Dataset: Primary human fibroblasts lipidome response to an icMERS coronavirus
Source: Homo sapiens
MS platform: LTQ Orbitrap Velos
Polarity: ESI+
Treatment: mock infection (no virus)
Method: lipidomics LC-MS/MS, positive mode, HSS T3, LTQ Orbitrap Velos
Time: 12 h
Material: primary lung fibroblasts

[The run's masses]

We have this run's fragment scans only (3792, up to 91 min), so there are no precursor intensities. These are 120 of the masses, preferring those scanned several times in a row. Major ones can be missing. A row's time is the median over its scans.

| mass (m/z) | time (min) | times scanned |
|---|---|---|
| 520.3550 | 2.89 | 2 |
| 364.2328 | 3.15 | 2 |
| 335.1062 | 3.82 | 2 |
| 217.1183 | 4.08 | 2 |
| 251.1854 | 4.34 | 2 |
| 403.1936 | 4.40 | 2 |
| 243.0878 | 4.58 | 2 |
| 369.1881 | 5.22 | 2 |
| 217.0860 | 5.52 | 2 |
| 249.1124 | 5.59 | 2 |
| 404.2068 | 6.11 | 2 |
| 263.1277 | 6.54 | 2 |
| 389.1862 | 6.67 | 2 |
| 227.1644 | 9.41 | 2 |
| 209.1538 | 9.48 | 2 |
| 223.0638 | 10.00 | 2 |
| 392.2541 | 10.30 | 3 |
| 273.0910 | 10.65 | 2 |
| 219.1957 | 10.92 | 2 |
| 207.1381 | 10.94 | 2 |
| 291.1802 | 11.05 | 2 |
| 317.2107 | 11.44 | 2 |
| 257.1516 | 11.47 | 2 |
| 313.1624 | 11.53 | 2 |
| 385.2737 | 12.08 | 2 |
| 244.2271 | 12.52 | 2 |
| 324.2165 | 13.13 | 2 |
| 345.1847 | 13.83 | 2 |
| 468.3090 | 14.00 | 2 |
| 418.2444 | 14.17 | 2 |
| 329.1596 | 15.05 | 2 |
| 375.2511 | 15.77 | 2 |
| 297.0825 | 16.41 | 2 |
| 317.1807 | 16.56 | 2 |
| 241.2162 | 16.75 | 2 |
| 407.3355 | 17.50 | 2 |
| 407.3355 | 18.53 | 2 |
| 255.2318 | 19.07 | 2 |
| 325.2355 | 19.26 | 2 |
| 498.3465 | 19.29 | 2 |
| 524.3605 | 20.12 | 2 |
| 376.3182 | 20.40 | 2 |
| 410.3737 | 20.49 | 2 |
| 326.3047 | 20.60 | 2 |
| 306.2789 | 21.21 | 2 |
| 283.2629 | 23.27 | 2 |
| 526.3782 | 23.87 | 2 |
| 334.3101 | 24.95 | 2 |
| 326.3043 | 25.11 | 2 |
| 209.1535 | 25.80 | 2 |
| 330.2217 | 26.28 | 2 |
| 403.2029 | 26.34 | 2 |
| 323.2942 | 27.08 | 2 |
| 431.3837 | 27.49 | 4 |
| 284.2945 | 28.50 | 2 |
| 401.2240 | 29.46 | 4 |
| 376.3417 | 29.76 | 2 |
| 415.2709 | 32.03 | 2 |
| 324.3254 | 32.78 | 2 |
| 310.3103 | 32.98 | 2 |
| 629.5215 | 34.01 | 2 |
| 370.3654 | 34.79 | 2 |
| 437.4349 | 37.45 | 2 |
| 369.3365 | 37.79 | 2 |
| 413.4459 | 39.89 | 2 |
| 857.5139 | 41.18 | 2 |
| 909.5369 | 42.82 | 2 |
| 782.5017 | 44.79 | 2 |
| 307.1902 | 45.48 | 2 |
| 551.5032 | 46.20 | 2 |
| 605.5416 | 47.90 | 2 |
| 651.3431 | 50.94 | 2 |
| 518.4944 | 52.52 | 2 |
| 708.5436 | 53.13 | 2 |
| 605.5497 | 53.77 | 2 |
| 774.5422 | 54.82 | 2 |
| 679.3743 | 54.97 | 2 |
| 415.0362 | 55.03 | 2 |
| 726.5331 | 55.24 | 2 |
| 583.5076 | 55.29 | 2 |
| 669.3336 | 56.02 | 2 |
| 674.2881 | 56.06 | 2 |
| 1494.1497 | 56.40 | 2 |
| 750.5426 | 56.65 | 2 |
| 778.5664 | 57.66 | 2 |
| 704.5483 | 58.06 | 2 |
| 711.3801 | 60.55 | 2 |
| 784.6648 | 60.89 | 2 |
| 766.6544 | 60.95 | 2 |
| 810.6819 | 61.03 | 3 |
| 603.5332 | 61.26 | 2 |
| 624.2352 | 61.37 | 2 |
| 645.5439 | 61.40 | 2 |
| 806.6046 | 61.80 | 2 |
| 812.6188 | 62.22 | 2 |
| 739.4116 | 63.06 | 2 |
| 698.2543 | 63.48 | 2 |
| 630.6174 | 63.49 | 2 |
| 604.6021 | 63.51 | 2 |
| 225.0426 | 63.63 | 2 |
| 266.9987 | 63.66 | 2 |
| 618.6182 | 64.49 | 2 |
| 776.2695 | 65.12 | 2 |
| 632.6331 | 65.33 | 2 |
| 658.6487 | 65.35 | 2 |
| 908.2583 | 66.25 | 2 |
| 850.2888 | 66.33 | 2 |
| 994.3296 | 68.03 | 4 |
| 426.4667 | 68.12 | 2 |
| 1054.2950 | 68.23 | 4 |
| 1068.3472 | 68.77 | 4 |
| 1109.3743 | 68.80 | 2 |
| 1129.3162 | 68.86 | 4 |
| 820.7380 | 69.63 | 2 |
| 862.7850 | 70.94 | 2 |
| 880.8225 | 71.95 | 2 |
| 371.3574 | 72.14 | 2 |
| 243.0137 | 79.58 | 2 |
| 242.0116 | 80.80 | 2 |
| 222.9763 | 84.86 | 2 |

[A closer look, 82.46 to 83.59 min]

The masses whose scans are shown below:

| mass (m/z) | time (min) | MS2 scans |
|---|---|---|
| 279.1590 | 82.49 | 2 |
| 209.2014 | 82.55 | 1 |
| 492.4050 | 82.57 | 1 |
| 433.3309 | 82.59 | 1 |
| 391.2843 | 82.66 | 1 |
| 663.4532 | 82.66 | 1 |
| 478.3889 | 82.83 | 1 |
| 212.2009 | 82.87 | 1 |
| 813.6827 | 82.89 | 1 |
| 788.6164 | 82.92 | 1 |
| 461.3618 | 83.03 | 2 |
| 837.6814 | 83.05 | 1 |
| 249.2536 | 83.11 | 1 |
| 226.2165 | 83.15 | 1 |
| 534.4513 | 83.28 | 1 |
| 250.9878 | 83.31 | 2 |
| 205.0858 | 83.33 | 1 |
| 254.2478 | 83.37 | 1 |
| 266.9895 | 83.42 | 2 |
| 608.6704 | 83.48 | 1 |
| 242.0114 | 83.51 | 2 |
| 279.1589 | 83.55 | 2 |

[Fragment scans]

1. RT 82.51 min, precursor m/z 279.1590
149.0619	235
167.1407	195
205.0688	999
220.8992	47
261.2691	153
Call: Best ion formula, uncertain: C16H23O4+. Much of the strong signal is not assigned to this ion.

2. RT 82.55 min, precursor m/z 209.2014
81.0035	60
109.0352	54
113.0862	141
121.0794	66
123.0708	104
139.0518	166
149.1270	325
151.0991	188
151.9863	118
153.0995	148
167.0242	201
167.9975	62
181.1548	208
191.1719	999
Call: Best ion formula, uncertain: C13H25N2+. A better scan would help confirm this. Much of the strong signal is not assigned to this ion.

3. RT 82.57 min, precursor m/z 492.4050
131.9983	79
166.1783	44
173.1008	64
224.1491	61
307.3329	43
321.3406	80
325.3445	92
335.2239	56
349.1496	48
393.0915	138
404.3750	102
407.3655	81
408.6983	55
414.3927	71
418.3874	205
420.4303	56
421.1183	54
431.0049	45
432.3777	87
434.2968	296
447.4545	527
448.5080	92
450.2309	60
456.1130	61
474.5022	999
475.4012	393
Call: Best ion formula, uncertain: C30H54NO4+. Much of the strong signal is not assigned to this ion.

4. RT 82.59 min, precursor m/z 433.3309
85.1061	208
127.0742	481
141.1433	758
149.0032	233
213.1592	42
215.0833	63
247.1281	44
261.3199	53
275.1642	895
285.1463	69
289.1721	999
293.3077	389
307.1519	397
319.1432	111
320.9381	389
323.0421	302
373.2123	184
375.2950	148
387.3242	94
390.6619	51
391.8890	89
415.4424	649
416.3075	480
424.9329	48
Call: Best ion formula, uncertain: C27H45O4+. Much of the strong signal is not assigned to this ion.

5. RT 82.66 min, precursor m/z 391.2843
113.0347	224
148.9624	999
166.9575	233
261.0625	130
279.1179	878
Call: Best ion formula, uncertain: C24H39O4+. A better scan would help confirm this. Much of the strong signal is not assigned to this ion.

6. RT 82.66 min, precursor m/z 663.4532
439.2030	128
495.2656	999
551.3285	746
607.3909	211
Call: [M+H]+ of C42H63O4P, probably Tris(2,4-di-tert-butylphenyl)phosphate, CC(C)(C)c1ccc(OP(=O)(Oc2ccc(C(C)(C)C)cc2C(C)(C)C)Oc2ccc(C(C)(C)C)cc2C(C)(C)C)c(C(C)(C)C)c1. Likely class: Organic phosphoric acids and derivatives.
Possible structures for C42H63O4P [M+H]+ (probability):
  Tris(2,4-di-tert-butylphenyl)phosphate, CC(C)(C)c1ccc(OP(=O)(Oc2ccc(C(C)(C)C)cc2C(C)(C)C)Oc2ccc(C(C)(C)C)cc2C(C)(C)C)c(C(C)(C)C)c1 80%
  tris(3,5-ditert-butylphenyl) phosphate, CC(C)(C)c1cc(OP(=O)(Oc2cc(C(C)(C)C)cc(C(C)(C)C)c2)Oc2cc(C(C)(C)C)cc(C(C)(C)C)c2)cc(C(C)(C)C)c1 4%
  not listed 16%
Annotated peaks:
  607.3909 C38H56O4P+ (C4H8 lost)
  551.3285 C34H48O4P+
  495.2656 C30H40O4P+
  439.2030 C26H32O4P+

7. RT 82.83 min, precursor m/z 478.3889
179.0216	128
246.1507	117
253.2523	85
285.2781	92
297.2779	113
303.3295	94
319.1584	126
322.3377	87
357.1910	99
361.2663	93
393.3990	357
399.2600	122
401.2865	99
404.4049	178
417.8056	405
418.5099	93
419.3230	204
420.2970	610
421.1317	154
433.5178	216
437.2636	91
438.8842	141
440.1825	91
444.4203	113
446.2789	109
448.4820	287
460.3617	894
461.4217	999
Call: Best ion formula, uncertain: C29H52NO4+. Much of the strong signal is not assigned to this ion.

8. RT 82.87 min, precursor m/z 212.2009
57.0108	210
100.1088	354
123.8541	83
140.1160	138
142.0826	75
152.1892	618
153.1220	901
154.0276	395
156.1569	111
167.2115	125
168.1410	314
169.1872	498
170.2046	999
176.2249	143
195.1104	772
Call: Best ion formula, uncertain: C13H26NO+. Much of the strong signal is not assigned to this ion.

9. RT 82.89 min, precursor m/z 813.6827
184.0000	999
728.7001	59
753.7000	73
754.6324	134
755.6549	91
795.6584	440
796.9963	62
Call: C47H94N2O6P+; most likely C47H93N2O6P as [M+H]+. No structure assigned. A better scan would help confirm this.
Annotated peaks:
  184.0000 C3H7NO6P+

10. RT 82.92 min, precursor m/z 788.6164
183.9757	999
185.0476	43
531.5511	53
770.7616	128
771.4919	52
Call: Best ion formula, uncertain: C44H87NO8P+.
Annotated peaks:
  531.5511 C37H71O+

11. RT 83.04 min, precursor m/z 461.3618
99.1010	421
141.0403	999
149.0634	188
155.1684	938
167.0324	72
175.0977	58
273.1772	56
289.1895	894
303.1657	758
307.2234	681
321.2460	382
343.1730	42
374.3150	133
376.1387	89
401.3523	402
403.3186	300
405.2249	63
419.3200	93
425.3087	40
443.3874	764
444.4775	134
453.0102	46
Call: Composition C29H49O4+; not identified further. A better scan would help confirm this. Much of the strong signal is not assigned to this ion.

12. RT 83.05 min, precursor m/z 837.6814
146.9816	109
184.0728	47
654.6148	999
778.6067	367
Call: Probably SM 42:1;O2, C47H95N2O6P, as [M+Na]+.
Annotated peaks:
  778.6067 C44H86NNaO6P+ (C3H9N lost)
  654.6148 C42H81NNaO2+
  146.9816 C2H5NaO4P+

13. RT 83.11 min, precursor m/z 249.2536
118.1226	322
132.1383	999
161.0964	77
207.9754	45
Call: Low-mass fragments fit 132.1383 C7H18NO+, 118.1226 C6H16NO+. No confident formula. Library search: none.

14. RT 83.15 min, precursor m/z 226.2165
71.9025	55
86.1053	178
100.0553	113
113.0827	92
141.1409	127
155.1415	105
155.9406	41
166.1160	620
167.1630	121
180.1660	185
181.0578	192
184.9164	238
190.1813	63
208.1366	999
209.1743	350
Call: Best ion formula, uncertain: C14H28NO+. This ion alone may not settle the call. Much of the strong signal is not assigned to this ion.

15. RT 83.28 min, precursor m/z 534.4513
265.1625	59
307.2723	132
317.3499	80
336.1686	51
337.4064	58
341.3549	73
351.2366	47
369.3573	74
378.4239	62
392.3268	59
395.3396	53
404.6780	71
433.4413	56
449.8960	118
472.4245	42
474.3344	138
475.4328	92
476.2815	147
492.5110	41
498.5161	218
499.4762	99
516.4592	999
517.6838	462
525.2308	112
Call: Best ion formula, uncertain: C33H60NO4+. A better scan would help confirm this. Much of the strong signal is not assigned to this ion.

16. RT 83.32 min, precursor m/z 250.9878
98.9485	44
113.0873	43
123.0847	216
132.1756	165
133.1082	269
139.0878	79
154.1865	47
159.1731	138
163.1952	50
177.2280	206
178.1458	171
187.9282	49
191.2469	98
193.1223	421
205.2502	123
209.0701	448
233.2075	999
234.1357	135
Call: Reads as inorganic or metal-containing ion. A better scan would help confirm this.

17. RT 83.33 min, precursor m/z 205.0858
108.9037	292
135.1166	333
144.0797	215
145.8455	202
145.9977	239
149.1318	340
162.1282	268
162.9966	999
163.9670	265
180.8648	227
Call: No confident formula. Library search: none.

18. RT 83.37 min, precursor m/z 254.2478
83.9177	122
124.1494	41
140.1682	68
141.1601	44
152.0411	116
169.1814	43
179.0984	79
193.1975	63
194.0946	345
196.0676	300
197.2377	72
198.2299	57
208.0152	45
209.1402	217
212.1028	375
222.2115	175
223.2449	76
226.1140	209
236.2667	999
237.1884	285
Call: Best ion formula, uncertain: C16H32NO+. A better scan would help confirm this. Much of the strong signal is not assigned to this ion.

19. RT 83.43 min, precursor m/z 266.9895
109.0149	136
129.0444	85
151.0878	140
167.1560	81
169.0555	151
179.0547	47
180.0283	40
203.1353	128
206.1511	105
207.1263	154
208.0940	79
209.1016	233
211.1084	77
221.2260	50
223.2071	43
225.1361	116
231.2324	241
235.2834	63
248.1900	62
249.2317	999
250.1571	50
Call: Reads as inorganic or metal-containing ion. A better scan would help confirm this.

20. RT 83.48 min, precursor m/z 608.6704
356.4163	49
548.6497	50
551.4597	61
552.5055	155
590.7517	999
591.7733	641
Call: Reads as inorganic or metal-containing ion.

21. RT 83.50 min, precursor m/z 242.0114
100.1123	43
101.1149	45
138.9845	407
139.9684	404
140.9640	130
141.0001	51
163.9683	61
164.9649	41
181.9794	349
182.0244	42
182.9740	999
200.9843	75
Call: Reads as inorganic or metal-containing ion.

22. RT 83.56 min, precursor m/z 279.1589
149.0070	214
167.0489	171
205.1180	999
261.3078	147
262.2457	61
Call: Composition C16H23O4+; not identified further. A better scan would help confirm this. Much of the strong signal is not assigned to this ion.

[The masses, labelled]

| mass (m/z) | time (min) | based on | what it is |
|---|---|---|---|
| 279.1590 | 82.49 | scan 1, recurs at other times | tentatively C16H23O4+ (the spectrum may be mixed) (perhaps background, or a peak's tail) |
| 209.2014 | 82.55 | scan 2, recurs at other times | tentatively C13H25N2+ (the spectrum may be mixed) (perhaps background, or a peak's tail) |
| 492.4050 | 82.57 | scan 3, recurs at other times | tentatively C30H54NO4+ (the spectrum may be mixed) (perhaps background, or a peak's tail) |
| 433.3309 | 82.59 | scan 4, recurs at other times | tentatively C27H45O4+ (the spectrum may be mixed) (perhaps background, or a peak's tail) |
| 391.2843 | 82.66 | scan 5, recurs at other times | tentatively C24H39O4+ (the spectrum may be mixed) (perhaps background, or a peak's tail) |
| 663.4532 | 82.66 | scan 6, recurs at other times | likely Tris(2,4-di-tert-butylphenyl)phosphate, C42H63O4P [M+H]+, usually a lab contaminant (perhaps background, or a peak's tail) |
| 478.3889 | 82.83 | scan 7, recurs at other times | tentatively C29H52NO4+ (the spectrum may be mixed) (perhaps background, or a peak's tail) |
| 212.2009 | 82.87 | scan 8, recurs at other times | tentatively C13H26NO+ (the spectrum may be mixed) (perhaps background, or a peak's tail) |
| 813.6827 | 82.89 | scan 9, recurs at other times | probably C47H93N2O6P [M+H]+ (perhaps background, or a peak's tail) |
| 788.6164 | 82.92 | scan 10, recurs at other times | tentatively C44H87NO8P+ (perhaps background, or a peak's tail) |
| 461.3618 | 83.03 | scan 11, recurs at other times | probably C29H49O4+ (the spectrum may be mixed) (perhaps background, or a peak's tail) |
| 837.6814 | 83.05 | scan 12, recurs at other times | likely SM 42:1;O2, C47H95N2O6P [M+Na]+ (perhaps background, or a peak's tail) |
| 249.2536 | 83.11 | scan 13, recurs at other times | unassigned (perhaps background, or a peak's tail) |
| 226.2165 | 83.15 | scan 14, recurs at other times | tentatively C14H28NO+ (the spectrum may be mixed) (perhaps background, or a peak's tail) |
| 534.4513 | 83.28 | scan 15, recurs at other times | tentatively C33H60NO4+ (the spectrum may be mixed) (perhaps background, or a peak's tail) |
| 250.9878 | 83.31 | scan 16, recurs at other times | probably an inorganic or metal-containing ion (perhaps background, or a peak's tail) |
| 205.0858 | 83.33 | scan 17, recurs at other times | unassigned (perhaps background, or a peak's tail) |
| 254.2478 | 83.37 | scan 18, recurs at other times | tentatively C16H32NO+ (the spectrum may be mixed) (perhaps background, or a peak's tail) |
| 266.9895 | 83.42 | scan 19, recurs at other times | probably an inorganic or metal-containing ion (perhaps background, or a peak's tail) |
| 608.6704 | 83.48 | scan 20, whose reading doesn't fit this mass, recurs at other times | unassigned (perhaps background, or a peak's tail) |
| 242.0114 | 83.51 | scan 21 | probably an inorganic or metal-containing ion |
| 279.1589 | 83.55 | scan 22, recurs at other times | probably C16H23O4+ (the spectrum may be mixed) (perhaps background, or a peak's tail) |